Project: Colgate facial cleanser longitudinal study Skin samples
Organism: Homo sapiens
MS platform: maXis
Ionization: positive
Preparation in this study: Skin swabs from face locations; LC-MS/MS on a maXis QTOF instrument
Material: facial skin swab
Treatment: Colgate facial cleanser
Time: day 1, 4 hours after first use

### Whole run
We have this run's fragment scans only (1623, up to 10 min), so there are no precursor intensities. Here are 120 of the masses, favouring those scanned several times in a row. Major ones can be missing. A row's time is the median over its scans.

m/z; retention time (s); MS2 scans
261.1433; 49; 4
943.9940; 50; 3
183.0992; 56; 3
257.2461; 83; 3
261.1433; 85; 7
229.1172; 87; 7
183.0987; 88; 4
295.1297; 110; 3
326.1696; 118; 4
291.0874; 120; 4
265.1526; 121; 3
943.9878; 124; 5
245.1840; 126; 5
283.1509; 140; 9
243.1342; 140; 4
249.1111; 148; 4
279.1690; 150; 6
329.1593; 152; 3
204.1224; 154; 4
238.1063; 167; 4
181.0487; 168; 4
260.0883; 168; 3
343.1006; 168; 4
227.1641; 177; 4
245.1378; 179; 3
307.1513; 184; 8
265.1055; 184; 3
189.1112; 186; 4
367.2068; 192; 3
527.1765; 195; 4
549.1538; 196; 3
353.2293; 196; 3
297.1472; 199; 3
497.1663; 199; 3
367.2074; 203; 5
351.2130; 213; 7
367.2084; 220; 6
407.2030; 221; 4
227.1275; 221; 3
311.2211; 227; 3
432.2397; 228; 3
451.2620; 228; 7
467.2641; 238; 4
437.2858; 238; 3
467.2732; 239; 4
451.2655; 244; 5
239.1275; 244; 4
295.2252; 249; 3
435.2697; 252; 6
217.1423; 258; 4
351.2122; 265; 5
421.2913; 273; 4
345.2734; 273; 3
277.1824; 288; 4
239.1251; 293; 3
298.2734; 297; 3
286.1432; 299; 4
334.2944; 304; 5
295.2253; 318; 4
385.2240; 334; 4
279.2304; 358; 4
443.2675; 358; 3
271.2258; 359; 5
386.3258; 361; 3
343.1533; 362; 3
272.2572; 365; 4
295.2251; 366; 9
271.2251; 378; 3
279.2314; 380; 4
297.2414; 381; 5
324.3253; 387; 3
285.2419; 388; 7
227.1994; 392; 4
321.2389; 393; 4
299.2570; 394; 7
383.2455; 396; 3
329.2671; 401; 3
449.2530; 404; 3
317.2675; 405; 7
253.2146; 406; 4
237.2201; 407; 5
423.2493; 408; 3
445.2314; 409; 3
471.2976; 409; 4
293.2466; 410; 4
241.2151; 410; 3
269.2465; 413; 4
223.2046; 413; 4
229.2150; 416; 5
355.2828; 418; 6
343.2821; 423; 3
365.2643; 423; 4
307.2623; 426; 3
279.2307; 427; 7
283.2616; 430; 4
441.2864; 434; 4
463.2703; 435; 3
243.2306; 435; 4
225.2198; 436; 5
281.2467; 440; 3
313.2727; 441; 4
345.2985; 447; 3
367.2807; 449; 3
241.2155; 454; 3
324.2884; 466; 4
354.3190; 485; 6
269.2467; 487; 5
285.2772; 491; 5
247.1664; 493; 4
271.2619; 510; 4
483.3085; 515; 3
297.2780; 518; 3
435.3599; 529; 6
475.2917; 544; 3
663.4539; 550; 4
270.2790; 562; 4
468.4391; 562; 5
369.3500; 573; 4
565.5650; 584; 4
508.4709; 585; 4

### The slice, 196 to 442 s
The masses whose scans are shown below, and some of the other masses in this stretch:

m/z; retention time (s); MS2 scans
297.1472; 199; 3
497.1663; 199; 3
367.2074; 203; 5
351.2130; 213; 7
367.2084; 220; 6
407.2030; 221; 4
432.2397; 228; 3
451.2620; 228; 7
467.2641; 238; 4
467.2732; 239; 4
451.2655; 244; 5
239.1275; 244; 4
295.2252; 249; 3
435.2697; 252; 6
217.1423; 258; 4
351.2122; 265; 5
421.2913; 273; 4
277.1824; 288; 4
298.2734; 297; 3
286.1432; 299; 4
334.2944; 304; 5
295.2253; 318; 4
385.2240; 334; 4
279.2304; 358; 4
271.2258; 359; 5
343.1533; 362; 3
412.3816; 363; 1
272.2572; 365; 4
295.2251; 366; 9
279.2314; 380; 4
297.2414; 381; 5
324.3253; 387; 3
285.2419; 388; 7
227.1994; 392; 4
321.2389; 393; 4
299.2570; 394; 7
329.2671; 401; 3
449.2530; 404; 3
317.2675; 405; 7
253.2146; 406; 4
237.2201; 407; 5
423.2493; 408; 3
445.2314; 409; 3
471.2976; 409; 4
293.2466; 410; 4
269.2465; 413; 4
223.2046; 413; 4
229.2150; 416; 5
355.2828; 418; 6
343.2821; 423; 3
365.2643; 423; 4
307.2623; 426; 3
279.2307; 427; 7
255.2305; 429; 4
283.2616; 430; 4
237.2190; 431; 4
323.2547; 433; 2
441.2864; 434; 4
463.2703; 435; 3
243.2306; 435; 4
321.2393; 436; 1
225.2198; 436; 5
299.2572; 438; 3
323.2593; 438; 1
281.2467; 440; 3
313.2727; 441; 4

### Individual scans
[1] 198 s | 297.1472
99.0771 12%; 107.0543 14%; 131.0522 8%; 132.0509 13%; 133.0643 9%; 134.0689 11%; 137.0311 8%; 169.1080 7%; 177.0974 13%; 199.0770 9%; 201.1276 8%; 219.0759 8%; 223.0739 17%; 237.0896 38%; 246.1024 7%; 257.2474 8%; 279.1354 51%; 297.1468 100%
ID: Tentative composition C19H21O3+.

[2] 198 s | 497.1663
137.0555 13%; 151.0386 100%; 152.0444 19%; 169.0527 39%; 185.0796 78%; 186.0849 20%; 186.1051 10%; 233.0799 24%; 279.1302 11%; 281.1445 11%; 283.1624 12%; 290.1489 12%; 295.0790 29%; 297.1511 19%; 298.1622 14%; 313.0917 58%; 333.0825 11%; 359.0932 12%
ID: Tentative composition C23H29O12+.
Ranked candidates for C23H28O12 [M+H]+: COc1cc(C(=O)OCC2OC(Oc3cc(OC)c(OC)c(OC)c3)C(O)C(O)C2O)ccc1O: 0.14 | something else: 0.86
Peak formulas, by exact mass: m/z 151.0386 C8H7O3+ | m/z 185.0796 C9H13O4+ | m/z 233.0799 C13H13O4+ | m/z 295.0790 C14H15O7+ | m/z 313.0917 C14H17O8+ (loss of C9H12O4) | m/z 333.0825 C13H17O10+ (loss of C10H12O2)

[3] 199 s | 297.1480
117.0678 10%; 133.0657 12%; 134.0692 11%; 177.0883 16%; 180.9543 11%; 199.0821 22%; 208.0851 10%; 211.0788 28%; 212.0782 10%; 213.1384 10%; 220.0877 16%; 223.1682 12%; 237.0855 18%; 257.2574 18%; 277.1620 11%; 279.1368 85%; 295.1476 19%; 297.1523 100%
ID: Neutral losses: H2O to 279.1368.

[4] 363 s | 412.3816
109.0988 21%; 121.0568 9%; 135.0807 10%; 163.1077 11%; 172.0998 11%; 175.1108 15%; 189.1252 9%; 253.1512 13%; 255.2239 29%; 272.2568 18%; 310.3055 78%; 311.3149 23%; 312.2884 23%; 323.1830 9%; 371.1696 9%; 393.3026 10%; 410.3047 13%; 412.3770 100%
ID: Composition C25H50NO3+; not identified further. This scan alone may not settle the call. Much of the strong signal is not assigned to this ion.

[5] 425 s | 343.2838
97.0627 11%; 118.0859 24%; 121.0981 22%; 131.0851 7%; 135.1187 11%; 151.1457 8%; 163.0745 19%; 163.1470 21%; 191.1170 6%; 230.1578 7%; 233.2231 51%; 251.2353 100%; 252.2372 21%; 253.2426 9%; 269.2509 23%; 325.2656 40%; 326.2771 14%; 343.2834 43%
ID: Likely the lipid MG 17:1 (C20H38O4, [M+H]+). Much of the strong signal is not assigned to this ion.

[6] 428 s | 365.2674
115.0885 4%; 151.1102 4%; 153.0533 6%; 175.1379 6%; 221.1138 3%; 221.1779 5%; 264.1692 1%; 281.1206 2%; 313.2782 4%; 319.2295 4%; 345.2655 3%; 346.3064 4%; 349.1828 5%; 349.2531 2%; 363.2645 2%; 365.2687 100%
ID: Comes out with scan 5, and the two masses fit one molecule, C20H38O4, as [M+H]+ there and [M+Na]+ here. Without that clue: Tentative composition C22H37O4+. This scan alone may not settle the call.

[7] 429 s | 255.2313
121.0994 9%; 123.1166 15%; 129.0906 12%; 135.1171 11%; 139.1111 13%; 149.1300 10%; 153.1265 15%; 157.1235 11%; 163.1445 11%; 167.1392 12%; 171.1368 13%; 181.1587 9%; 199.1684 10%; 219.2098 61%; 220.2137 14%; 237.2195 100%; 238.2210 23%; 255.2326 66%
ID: C16H31O2+; most likely C16H30O2 as [M+H]+. No structure assigned.
Peak formulas, by exact mass: m/z 123.1166 C9H15+ (loss of C7H16O2) | m/z 129.0906 C7H13O2+ (loss of C9H18) | m/z 135.1171 C10H15+ | m/z 139.1111 C9H15O+ (loss of C7H16O) | m/z 153.1265 C10H17O+ (loss of C6H14O) | m/z 171.1368 C10H19O2+ (loss of C6H12) | m/z 181.1587 C12H21O+ (loss of C4H10O) | m/z 199.1684 C12H23O2+ (loss of C4H8) | m/z 219.2098 C16H27+ (loss of 2 H2O) | m/z 237.2195 C16H29O+ (loss of H2O) | m/z 255.2326 C16H31O2+ (precursor)

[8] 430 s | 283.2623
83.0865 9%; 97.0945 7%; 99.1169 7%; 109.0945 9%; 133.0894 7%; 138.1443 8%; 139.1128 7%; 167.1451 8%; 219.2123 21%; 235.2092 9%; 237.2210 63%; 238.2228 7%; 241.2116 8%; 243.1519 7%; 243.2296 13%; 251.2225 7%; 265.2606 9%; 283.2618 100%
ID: Composition C18H35O2+; not identified further.

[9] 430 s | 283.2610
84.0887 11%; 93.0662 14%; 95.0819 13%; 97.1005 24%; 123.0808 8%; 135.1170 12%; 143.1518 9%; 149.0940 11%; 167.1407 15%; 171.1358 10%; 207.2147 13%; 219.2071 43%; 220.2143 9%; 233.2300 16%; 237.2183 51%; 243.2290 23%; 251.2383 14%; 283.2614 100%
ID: Tentative composition C18H35O2+. Much of the strong signal is not assigned to this ion.

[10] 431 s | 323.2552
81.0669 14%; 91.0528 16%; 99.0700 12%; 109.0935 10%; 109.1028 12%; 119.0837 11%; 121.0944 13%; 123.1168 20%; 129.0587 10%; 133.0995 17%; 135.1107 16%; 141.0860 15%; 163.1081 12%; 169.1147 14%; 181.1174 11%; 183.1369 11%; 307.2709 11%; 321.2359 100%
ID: Tentative composition C20H35O3+. This scan alone may not settle the call.

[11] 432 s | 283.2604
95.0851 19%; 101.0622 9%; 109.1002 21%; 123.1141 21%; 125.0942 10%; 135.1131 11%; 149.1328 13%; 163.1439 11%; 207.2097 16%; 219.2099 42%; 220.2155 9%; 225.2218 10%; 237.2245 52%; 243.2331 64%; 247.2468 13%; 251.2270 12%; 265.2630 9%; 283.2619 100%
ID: Composition C18H35O2+; not identified further. This scan alone may not settle the call.

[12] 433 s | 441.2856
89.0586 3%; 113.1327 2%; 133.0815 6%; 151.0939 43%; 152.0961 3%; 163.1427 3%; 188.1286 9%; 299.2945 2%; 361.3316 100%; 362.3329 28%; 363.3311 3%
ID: Tentatively 2-[2-(2-pentadecoxyethoxy)ethoxy]ethyl hydrogen sulfate, CCCCCCCCCCCCCCCOCCOCCOCCOS(=O)(=O)O or a related isomer (C21H44O7S, [M+H]+). This scan alone may not settle the call.
Peak formulas, by exact mass: m/z 361.3316 C21H45O4+ (loss of SO3)

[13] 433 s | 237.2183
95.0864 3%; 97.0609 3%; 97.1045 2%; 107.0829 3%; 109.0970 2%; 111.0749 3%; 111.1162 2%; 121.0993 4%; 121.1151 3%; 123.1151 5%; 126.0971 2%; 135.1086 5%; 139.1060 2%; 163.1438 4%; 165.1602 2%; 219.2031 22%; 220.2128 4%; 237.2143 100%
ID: No annotation.

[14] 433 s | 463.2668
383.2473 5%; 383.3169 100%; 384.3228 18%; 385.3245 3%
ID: Comes out with scan 12, and together they fit one molecule, C21H44O7S, as [M+H]+ there and [M+Na]+ here. That would make the ion C21H44NaO7S+.

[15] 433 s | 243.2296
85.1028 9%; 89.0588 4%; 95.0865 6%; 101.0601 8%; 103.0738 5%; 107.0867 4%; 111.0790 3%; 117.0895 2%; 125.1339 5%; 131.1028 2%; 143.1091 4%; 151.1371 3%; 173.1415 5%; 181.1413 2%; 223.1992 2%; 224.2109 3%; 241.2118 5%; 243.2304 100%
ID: Composition C15H31O2+; not identified further. This scan alone may not settle the call.

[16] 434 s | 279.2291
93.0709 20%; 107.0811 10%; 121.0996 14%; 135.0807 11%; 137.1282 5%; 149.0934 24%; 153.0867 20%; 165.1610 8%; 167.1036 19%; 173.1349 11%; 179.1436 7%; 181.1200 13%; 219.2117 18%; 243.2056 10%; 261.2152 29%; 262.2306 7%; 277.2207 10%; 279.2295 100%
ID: Composition C18H31O2+; not identified further. This scan alone may not settle the call.

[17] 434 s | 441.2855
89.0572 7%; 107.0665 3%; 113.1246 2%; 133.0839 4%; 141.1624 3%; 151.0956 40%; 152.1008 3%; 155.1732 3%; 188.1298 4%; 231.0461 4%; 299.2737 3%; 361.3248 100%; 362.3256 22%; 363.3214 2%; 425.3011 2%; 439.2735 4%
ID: Tentative composition C21H45O7S+. This scan alone may not settle the call. Much of the strong signal is not assigned to this ion.

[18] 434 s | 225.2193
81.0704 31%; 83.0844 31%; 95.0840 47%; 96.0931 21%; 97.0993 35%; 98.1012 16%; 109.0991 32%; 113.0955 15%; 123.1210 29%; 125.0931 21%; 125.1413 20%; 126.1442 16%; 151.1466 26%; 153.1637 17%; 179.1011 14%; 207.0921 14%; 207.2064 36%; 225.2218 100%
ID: Composition C15H29O+; not identified further. This scan alone may not settle the call.

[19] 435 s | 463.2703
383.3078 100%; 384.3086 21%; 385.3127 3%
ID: Appears at about the same time as scan 12, and the two masses fit one molecule, C21H44O7S, as [M+H]+ there and [M+Na]+ here. So this ion is probably C21H44NaO7S+.

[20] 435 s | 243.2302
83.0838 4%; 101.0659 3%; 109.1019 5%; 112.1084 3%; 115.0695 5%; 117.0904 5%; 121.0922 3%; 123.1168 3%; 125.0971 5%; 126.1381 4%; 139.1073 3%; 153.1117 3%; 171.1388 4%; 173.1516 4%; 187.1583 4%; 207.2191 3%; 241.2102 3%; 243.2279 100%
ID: No annotation.

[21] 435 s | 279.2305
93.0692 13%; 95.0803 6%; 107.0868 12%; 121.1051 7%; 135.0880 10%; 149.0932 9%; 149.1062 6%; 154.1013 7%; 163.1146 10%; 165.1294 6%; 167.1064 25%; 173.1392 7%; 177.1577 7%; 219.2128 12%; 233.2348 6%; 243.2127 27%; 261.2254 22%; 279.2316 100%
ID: Composition C18H31O2+; not identified further.

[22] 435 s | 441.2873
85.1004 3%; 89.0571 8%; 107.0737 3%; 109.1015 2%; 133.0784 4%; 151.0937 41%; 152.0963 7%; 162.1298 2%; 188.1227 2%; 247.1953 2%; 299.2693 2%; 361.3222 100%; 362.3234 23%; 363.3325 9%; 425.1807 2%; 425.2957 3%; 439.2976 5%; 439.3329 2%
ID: Composition C21H45O7S+; not identified further. This scan alone may not settle the call. Much of the strong signal is not assigned to this ion.

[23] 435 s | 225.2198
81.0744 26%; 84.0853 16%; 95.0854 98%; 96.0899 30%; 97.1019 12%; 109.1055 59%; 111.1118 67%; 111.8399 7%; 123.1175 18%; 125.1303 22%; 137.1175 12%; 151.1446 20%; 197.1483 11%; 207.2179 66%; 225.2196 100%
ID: Composition C15H29O+; not identified further. This scan alone may not settle the call. Much of the strong signal is not assigned to this ion.

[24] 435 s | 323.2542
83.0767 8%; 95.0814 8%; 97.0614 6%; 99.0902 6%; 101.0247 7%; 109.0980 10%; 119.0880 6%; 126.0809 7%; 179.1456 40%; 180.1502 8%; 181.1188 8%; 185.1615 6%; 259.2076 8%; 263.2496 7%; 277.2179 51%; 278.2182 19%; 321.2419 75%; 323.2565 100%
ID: Tentative composition C18H36NaO3+. Another ion of the same compound would help confirm this.

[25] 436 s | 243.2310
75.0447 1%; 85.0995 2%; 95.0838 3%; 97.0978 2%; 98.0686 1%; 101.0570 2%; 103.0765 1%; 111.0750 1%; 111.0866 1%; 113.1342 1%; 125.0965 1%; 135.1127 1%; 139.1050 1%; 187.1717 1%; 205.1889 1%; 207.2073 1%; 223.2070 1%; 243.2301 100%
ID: Composition C15H31O2+; not identified further.

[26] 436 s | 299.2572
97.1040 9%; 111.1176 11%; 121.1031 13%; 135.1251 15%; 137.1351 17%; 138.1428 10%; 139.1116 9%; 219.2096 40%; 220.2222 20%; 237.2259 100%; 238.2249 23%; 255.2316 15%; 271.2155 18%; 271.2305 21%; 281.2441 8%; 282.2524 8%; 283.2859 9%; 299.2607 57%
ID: Small ions: 111.1176 C8H15+.

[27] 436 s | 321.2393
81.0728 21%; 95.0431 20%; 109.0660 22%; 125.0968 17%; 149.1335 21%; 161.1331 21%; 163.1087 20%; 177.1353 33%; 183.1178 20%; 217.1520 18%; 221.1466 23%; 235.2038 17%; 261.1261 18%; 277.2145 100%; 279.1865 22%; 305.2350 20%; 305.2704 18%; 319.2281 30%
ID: Small ions: 149.1335 C11H17+, 125.0968 C8H13O+.

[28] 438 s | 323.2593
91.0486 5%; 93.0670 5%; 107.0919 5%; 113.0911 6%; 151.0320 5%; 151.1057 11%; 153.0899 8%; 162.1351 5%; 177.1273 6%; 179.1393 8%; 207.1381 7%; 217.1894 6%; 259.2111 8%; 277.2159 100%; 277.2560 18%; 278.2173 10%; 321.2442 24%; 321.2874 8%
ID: C20H35O3+; most likely C20H34O3 as [M+H]+. No structure assigned. This scan alone may not settle the call.
Peak formulas, by exact mass: m/z 153.0899 C9H13O2+ (loss of C11H22O) | m/z 177.1273 C12H17O+ (loss of C8H18O2) | m/z 207.1381 C13H19O2+ (loss of C7H16O) | m/z 277.2159 C18H29O2+ (loss of C2H6O)

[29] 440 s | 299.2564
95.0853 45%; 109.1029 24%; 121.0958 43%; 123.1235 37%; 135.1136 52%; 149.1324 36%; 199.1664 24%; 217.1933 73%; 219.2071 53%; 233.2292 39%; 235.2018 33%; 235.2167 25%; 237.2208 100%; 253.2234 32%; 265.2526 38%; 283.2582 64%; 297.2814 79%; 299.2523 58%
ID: Small ions: 95.0853 C7H11+.

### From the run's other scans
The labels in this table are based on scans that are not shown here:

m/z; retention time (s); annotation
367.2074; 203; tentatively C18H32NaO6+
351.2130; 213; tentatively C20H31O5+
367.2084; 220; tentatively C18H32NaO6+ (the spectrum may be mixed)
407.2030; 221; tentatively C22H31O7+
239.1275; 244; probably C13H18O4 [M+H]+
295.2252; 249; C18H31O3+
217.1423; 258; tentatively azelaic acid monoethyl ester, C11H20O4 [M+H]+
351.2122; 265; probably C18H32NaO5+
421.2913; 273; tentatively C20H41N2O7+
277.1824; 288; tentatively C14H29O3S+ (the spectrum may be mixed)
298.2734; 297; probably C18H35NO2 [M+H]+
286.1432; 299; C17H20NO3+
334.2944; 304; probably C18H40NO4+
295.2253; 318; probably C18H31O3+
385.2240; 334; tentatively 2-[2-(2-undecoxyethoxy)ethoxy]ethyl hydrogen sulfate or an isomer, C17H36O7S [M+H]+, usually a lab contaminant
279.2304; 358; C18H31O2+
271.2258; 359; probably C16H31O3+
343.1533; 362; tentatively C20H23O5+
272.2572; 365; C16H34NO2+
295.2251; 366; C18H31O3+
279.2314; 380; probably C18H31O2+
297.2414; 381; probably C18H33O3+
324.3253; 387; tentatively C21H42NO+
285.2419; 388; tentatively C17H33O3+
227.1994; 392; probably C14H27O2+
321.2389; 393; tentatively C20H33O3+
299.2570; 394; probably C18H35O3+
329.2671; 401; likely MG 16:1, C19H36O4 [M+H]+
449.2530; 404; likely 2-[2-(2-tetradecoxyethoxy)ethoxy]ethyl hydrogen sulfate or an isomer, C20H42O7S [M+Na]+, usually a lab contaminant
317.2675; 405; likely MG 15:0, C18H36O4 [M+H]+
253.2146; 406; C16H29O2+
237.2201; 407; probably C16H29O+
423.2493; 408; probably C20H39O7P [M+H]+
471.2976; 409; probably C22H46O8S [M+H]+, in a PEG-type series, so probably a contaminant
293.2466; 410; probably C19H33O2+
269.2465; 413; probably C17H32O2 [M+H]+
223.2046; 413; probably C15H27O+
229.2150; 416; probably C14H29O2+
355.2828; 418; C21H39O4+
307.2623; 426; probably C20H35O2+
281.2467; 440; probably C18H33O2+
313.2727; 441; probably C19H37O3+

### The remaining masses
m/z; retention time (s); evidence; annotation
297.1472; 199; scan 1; tentatively C19H21O3+
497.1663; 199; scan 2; tentatively C23H29O12+
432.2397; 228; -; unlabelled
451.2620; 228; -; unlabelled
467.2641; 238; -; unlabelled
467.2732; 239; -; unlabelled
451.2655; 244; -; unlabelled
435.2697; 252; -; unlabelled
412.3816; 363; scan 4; probably C25H50NO3+ (the spectrum may be mixed)
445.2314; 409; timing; probably [M+Na]+ of the molecule that gives 423.2493 (C20H39O7P)
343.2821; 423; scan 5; likely MG 17:1, C20H38O4 [M+H]+ (the spectrum may be mixed)
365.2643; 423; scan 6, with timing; tentatively C22H37O4+, though it may just be [M+Na]+ of the molecule that gives 343.2821 (likely MG 17:1)
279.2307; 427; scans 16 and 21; probably C18H31O2+
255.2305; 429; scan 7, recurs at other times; probably C16H30O2 [M+H]+ (perhaps background, or a peak's tail)
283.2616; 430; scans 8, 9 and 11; probably C18H35O2+
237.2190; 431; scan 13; unlabelled
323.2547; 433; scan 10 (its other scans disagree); tentatively C20H35O3+
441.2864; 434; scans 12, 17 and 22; tentatively 2-[2-(2-pentadecoxyethoxy)ethoxy]ethyl hydrogen sulfate or an isomer, C21H44O7S [M+H]+, usually a lab contaminant
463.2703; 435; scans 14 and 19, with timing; probably [M+Na]+ of the molecule that gives 441.2864 (C21H44O7S), usually a lab contaminant
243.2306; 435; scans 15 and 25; probably C15H31O2+
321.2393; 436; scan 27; unlabelled
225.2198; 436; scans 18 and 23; probably C15H29O+
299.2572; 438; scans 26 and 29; unlabelled
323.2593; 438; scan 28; probably C20H34O3 [M+H]+

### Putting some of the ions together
- At 408 s, 2 masses probably come from one molecule, C20H39O7P: 423.2493 [M+H]+ and 445.2314 [M+Na]+.
- At 434 s, 2 masses probably come from one molecule, tentatively 2-[2-(2-pentadecoxyethoxy)ethoxy]ethyl hydrogen sulfate or an isomer (C21H44O7S), usually a lab contaminant: 441.2864 [M+H]+ and 463.2703 [M+Na]+.